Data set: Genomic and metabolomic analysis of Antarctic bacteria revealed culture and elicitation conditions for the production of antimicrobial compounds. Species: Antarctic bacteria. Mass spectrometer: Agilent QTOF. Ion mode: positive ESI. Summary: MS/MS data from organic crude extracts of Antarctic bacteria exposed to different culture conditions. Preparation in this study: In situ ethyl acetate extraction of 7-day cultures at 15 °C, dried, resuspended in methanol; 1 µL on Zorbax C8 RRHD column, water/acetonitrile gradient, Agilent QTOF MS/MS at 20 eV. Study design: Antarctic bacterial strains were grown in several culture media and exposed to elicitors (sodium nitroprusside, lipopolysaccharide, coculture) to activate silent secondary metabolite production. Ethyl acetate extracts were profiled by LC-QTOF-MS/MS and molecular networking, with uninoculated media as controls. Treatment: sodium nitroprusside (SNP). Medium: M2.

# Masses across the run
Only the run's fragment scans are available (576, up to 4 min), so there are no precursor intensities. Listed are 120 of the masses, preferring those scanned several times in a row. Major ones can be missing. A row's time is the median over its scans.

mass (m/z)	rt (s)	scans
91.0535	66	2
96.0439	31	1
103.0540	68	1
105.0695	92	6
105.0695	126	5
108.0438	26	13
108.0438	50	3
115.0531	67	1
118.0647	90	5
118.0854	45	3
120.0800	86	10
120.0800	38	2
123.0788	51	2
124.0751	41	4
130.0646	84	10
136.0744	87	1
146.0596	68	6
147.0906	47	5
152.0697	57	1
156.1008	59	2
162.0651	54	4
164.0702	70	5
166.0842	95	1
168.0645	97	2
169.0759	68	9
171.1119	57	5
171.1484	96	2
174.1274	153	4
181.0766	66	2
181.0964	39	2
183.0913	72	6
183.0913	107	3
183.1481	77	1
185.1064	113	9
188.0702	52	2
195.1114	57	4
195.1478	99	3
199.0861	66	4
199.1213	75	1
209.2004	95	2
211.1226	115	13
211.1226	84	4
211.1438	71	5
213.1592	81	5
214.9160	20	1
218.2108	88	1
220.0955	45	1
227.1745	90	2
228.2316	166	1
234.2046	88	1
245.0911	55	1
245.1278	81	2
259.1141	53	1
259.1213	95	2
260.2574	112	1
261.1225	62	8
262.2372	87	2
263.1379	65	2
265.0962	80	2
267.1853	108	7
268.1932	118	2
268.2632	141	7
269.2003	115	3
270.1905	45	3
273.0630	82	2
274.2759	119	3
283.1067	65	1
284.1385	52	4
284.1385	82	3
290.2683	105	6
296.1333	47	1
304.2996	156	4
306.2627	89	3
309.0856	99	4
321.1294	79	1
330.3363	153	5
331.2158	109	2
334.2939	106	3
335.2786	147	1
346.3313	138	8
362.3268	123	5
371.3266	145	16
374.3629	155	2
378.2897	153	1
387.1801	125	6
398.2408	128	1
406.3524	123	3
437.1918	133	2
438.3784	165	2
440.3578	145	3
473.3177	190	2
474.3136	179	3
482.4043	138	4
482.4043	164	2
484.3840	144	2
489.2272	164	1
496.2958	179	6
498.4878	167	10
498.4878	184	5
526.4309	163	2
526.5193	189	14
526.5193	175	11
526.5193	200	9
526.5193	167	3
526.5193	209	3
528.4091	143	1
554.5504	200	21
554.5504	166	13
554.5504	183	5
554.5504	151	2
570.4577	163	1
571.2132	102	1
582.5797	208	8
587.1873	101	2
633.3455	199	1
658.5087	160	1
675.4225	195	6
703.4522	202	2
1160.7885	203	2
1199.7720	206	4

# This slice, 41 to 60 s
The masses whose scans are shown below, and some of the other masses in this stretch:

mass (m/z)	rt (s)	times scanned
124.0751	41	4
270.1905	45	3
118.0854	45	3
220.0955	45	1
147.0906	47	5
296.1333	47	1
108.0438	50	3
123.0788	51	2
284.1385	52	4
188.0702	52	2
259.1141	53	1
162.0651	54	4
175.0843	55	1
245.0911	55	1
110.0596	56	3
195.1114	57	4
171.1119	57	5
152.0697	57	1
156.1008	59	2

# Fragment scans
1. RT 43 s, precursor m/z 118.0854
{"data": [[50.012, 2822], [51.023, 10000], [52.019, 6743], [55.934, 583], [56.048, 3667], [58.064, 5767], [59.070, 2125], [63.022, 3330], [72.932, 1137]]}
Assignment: Ion formula probably C5H12NO2+.
Fragment ions: 58.064 = C3H8N+ (C2H4O2 lost); 52.019 = C3H2N+; 51.023 = C4H3+

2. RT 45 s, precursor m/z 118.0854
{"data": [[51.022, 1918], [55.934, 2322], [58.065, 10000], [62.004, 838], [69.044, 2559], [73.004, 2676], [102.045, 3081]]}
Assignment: Ion formula probably C5H12NO2+.
Fragment ions: 58.065 = C3H8N+ (C2H4O2 lost); 51.022 = C4H3+

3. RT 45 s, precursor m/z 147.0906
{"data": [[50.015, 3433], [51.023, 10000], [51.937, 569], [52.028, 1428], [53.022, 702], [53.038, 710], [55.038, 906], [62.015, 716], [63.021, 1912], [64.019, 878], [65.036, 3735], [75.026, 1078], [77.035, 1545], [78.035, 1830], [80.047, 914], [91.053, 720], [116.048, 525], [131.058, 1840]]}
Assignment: Tentatively Dimethylbenzimidazole, Cc1cc2nc[nH]c2cc1C (C9H10N2, [M+H]+).
Possible structures for C9H10N2 [M+H]+ (probability): Dimethylbenzimidazole, Cc1cc2nc[nH]c2cc1C, p=0.51; 1,3-Dimethylpyrrolo[1,2-a]pyrazine, Cc1cn2cccc2c(C)n1, p=0.06; 3,4-Dimethylpyrrolo[1,2-a]pyrazine, Cc1ncc2cccn2c1C, p=0.05; other, p=0.38
Fragment ions: 116.048 = C8H6N+ (CH5N lost); 91.053 = C7H7+ (C2H4N2 lost); 78.035 = C5H4N+ (C4H7N lost); 64.019 = C4H2N+ (C5H9N lost); 63.021 = C5H3+ (C4H8N2 lost); 53.038 = C4H5+ (C5H6N2 lost); 51.023 = C4H3+ (C5H8N2 lost)

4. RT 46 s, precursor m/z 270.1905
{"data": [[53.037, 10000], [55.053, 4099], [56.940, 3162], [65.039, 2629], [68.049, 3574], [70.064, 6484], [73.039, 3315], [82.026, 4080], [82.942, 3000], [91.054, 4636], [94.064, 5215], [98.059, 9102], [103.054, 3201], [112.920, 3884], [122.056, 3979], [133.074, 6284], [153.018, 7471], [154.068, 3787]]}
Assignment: Small ions: 73.039 C2H5N2O+, 70.064 C4H8N+, 65.039 C5H5+, 55.053 C4H7+. Formula: undetermined. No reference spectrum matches.

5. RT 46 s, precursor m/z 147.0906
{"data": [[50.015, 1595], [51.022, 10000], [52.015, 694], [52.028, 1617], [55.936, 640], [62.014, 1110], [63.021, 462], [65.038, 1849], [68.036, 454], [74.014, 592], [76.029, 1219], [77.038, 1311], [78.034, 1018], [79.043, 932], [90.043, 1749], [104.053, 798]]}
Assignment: Tentatively Dimethylbenzimidazole, Cc1cc2nc[nH]c2cc1C (C9H10N2, [M+H]+).
Possible structures for C9H10N2 [M+H]+ (probability): Dimethylbenzimidazole, Cc1cc2nc[nH]c2cc1C, p=0.51; 1,3-Dimethylpyrrolo[1,2-a]pyrazine, Cc1cn2cccc2c(C)n1, p=0.06; 3,4-Dimethylpyrrolo[1,2-a]pyrazine, Cc1ncc2cccn2c1C, p=0.05; other, p=0.38
Fragment ions: 78.034 = C5H4N+ (C4H7N lost); 77.038 = C6H5+ (C3H6N2 lost); 65.038 = C5H5+ (C4H6N2 lost); 51.022 = C4H3+ (C5H8N2 lost)

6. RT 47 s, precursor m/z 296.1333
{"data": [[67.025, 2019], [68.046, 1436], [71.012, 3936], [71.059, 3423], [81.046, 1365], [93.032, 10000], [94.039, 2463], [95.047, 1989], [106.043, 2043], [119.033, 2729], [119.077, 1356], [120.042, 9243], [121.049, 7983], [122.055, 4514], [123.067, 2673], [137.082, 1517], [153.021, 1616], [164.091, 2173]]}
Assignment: Likely N6,N6-Dimethyladenosine, CN(C)c1ncnc2c1ncn2C1OC(CO)C(O)C1O (C12H17N5O4, [M+H]+).
Possible structures for C12H17N5O4 [M+H]+ (probability): N6,N6-Dimethyladenosine, CN(C)c1ncnc2c1ncn2C1OC(CO)C(O)C1O, p=0.73; other, p=0.27
Fragment ions: 164.091 = C6H14NO4+; 123.067 = C5H7N4+; 94.039 = C4H4N3+; 81.046 = C4H5N2+; 71.059 = C3H7N2+; 71.012 = C3H3O2+

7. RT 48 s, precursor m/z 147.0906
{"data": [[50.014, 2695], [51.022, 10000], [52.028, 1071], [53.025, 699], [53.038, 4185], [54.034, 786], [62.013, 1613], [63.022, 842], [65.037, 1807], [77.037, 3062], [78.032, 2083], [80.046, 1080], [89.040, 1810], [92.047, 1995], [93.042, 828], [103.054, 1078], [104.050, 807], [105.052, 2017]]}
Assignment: Tentatively Dimethylbenzimidazole, Cc1cc2nc[nH]c2cc1C (C9H10N2, [M+H]+).
Possible structures for C9H10N2 [M+H]+ (probability): Dimethylbenzimidazole, Cc1cc2nc[nH]c2cc1C, p=0.50; 1,3-Dimethylpyrrolo[1,2-a]pyrazine, Cc1cn2cccc2c(C)n1, p=0.06; 3,4-Dimethylpyrrolo[1,2-a]pyrazine, Cc1ncc2cccn2c1C, p=0.05; other, p=0.39
Fragment ions: 104.050 = C7H6N+ (C2H5N lost); 103.054 = C8H7+ (CH4N2 lost); 77.037 = C6H5+ (C3H6N2 lost); 63.022 = C5H3+ (C4H8N2 lost); 54.034 = C3H4N+ (C6H7N lost); 53.038 = C4H5+ (C5H6N2 lost); 51.022 = C4H3+ (C5H8N2 lost)

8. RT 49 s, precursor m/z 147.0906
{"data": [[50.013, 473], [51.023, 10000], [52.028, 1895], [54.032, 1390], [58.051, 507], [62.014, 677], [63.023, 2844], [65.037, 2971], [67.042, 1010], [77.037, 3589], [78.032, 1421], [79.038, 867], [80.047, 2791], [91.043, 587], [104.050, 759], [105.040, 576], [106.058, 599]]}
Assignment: C9H11N2+; most likely C9H10N2 as [M+H]+. No structure assigned. A better scan would help confirm this.
Possible structures for C9H10N2 [M+H]+ (probability): Dimethylbenzimidazole, Cc1cc2nc[nH]c2cc1C, p=0.10; other, p=0.90
Fragment ions: 104.050 = C7H6N+ (C2H5N lost); 78.032 = C5H4N+ (C4H7N lost); 77.037 = C6H5+ (C3H6N2 lost); 63.023 = C5H3+ (C4H8N2 lost); 51.023 = C4H3+ (C5H8N2 lost)

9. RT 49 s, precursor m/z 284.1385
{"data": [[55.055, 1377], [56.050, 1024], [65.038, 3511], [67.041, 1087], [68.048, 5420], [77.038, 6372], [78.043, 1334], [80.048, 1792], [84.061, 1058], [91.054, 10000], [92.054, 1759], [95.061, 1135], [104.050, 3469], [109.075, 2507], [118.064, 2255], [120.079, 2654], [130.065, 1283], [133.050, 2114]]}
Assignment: C16H18N3O2+; most likely C16H17N3O2 as [M+H]+. No structure assigned.
Fragment ions: 130.065 = C9H8N+; 120.079 = C8H10N+; 118.064 = C8H8N+; 109.075 = C6H9N2+; 104.050 = C7H6N+; 95.061 = C5H7N2+; 91.054 = C7H7+; 77.038 = C6H5+; 68.048 = C4H6N+; 65.038 = C5H5+; 56.050 = C3H6N+; 55.055 = C4H7+

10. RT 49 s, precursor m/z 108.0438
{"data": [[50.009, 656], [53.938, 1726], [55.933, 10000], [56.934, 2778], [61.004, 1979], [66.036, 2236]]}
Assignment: Ion formula probably C6H6NO+. A better scan would help confirm this. Much of the strong signal is not assigned to this ion.

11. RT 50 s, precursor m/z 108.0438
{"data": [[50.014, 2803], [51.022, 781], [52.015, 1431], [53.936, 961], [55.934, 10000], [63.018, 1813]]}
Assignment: Ion formula probably C6H6NO+. A better scan would help confirm this. Much of the strong signal is not assigned to this ion.

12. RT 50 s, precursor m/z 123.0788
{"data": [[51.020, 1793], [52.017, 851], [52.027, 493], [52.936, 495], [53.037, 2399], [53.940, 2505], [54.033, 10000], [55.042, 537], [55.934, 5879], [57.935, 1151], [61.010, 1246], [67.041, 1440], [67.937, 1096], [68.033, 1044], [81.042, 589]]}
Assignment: Ion formula probably C8H11O+. This ion alone may not settle the call. Much of the strong signal is not assigned to this ion.

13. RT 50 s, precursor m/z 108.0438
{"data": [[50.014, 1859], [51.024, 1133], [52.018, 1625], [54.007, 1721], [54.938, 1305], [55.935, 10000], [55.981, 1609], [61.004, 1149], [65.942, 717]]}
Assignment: Ion formula probably C6H6NO+. A better scan would help confirm this. Much of the strong signal is not assigned to this ion.

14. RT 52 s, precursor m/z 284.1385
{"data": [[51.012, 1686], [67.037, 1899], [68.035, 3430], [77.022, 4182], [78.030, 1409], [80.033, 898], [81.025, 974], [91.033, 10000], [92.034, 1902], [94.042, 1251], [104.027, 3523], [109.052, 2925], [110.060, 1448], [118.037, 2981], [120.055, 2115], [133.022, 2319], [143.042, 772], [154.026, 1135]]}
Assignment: The ion is C16H18N3O2+. A better scan would help confirm this. Much of the strong signal is not assigned to this ion.

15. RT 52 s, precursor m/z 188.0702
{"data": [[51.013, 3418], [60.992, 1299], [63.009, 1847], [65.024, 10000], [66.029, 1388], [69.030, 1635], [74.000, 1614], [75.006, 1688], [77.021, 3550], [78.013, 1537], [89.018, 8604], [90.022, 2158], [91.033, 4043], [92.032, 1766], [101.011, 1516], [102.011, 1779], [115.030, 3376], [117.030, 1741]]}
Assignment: The ion is C11H10NO2+. A better scan would help confirm this. Much of the strong signal is not assigned to this ion.

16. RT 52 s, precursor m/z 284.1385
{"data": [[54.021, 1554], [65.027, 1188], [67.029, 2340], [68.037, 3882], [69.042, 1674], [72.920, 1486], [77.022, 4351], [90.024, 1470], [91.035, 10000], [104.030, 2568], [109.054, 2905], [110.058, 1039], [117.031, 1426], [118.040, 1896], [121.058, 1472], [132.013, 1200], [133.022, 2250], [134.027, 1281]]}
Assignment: The ion is C16H18N3O2+. A better scan would help confirm this. Much of the strong signal is not assigned to this ion.

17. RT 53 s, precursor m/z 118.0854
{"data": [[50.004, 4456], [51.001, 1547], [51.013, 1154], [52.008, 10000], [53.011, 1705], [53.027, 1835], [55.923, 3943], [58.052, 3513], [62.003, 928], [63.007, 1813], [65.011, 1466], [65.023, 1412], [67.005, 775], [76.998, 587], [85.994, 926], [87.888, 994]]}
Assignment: Ion formula probably C5H12NO2+. A better scan would help confirm this. Much of the strong signal is not assigned to this ion.

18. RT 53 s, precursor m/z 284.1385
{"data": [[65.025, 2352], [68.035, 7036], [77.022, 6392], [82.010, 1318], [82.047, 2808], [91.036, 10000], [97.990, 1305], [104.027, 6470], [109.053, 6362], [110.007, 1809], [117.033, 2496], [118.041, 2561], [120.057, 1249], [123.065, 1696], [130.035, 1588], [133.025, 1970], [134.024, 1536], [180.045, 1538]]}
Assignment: The ion is C16H18N3O2+. A better scan would help confirm this. Much of the strong signal is not assigned to this ion.

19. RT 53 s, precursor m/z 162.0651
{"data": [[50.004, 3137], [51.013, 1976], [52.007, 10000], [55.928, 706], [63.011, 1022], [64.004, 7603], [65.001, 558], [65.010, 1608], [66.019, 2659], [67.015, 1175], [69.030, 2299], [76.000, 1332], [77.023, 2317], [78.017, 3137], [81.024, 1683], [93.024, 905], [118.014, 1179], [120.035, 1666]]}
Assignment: The ion is C8H8N3O+. A better scan would help confirm this. Much of the strong signal is not assigned to this ion.

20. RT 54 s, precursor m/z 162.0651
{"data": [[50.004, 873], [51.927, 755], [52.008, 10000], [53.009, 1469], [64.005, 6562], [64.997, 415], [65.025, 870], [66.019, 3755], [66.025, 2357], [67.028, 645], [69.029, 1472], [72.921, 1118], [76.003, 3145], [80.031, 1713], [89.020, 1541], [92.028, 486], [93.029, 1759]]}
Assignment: Ion formula probably C8H8N3O+. A better scan would help confirm this. Much of the strong signal is not assigned to this ion.

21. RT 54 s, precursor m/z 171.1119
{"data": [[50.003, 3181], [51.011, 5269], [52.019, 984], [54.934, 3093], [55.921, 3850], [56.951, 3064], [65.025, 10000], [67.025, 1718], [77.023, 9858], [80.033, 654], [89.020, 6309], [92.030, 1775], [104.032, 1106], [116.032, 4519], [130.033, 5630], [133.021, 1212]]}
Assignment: Ion formula probably C8H15N2O2+. Much of the strong signal is not assigned to this ion.

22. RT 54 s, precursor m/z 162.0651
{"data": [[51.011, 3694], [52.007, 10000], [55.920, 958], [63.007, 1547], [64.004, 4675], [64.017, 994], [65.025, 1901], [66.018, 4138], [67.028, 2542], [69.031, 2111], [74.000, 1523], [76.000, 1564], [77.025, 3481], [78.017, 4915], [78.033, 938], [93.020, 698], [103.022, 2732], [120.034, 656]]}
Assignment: C8H8N3O+; most likely C8H7N3O as [M+H]+. No structure assigned. A better scan would help confirm this.
Fragment ions: 78.033 = C5H4N+ (C3H4N2O lost); 67.028 = C3H3N2+ (C5H5NO lost); 64.017 = C4H2N+ (C4H6N2O lost)

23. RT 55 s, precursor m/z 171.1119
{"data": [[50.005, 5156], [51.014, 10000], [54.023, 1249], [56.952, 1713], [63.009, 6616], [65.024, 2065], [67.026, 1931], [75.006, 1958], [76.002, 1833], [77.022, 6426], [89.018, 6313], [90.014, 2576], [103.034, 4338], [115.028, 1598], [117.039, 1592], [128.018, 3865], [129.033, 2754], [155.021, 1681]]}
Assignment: Ion formula probably C8H15N2O2+. A better scan would help confirm this. Much of the strong signal is not assigned to this ion.

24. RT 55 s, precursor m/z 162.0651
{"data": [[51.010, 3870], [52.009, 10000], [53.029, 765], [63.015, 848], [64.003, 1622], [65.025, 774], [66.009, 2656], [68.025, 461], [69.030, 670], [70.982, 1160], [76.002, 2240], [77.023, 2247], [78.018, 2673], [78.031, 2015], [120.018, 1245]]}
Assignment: The ion is C8H8N3O+. A better scan would help confirm this. Much of the strong signal is not assigned to this ion.

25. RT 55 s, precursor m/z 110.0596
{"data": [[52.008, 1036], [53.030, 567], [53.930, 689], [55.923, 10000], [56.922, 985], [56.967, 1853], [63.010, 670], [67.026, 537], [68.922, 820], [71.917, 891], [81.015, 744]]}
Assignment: The ion is C6H8NO+. Much of the strong signal is not assigned to this ion.

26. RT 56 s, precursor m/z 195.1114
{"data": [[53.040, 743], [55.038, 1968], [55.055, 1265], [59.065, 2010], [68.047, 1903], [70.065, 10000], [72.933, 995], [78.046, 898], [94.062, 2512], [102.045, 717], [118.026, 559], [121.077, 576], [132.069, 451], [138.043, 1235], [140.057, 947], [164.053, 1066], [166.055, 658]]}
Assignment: Tentatively O=C1C2CCCN2C(=O)C2CCCN12 or a related isomer (C10H14N2O2, [M+H]+). A better scan would help confirm this.
Fragment ions: 121.077 = C7H9N2+ (C3H6O2 lost); 70.065 = C4H8N+; 55.055 = C4H7+; 53.040 = C4H5+

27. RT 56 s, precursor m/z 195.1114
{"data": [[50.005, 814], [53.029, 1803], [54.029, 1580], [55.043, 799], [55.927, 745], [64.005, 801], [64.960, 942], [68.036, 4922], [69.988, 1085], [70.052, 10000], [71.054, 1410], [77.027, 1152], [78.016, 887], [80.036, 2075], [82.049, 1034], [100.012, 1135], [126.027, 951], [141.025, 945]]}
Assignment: C10H15N2O2+; most likely C10H14N2O2 as [M+H]+. No structure assigned. A better scan would help confirm this.

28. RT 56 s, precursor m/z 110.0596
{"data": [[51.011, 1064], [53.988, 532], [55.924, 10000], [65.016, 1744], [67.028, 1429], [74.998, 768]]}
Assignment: C6H8NO+; most likely C6H7NO as [M+H]+. No structure assigned. Much of the strong signal is not assigned to this ion.

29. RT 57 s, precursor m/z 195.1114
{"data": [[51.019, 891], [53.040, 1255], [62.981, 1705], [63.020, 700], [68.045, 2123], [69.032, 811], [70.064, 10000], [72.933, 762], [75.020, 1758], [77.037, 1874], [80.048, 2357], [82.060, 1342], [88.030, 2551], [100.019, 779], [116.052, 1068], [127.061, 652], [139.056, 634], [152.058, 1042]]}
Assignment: Tentatively O=C1C2CCCN2C(=O)C2CCCN12 or a related isomer (C10H14N2O2, [M+H]+). A better scan would help confirm this.
Fragment ions: 80.048 = C5H6N+; 77.037 = C6H5+; 70.064 = C4H8N+; 69.032 = C4H5O+; 53.040 = C4H5+

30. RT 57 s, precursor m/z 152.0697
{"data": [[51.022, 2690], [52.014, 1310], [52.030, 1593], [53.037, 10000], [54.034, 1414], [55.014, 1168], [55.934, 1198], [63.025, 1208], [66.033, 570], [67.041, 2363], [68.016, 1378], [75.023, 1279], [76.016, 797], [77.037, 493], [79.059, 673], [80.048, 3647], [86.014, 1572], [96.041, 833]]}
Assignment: C8H10NO2+; most likely C8H9NO2 as [M+H]+. No structure assigned.
Fragment ions: 80.048 = C5H6N+ (C3H4O2 lost); 77.037 = C6H5+ (C2H5NO2 lost); 66.033 = C4H4N+ (C4H6O2 lost); 54.034 = C3H4N+ (C5H6O2 lost); 53.037 = C4H5+ (C4H5NO2 lost); 51.022 = C4H3+

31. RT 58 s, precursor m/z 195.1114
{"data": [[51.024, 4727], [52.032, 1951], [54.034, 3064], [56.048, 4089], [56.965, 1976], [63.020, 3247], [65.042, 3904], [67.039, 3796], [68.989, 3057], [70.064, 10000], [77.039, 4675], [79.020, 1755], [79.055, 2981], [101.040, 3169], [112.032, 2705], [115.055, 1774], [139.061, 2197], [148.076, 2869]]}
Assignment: Ion formula probably C10H15N2O2+.
Fragment ions: 148.076 = C9H10NO+ (CH5NO lost); 115.055 = C9H7+; 101.040 = C8H5+; 79.055 = C6H7+; 77.039 = C6H5+; 70.064 = C4H8N+; 56.048 = C3H6N+; 54.034 = C3H4N+; 51.024 = C4H3+

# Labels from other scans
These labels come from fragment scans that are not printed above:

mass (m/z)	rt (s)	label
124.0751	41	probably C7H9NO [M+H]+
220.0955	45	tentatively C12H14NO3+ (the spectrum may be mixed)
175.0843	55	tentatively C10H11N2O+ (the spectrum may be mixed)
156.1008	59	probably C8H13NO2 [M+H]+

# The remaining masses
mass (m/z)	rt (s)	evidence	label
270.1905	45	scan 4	unknown
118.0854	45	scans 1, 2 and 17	tentatively C5H12NO2+
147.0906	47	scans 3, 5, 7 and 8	tentatively Dimethylbenzimidazole, C9H10N2 [M+H]+
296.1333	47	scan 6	likely N6,N6-Dimethyladenosine, C12H17N5O4 [M+H]+
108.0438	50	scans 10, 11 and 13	tentatively C6H6NO+ (the spectrum may be mixed)
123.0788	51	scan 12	tentatively C8H11O+ (the spectrum may be mixed)
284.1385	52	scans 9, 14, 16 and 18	probably C16H17N3O2 [M+H]+
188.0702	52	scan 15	probably C11H10NO2+ (the spectrum may be mixed)
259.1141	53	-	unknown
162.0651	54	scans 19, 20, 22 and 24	probably C8H7N3O [M+H]+
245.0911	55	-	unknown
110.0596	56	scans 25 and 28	probably C6H7NO [M+H]+ (the spectrum may be mixed)
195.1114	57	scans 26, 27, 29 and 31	tentatively O=C1C2CCCN2C(=O)C2CCCN12 or an isomer, C10H14N2O2 [M+H]+
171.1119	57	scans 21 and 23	tentatively C8H15N2O2+ (the spectrum may be mixed)
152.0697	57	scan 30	probably C8H9NO2 [M+H]+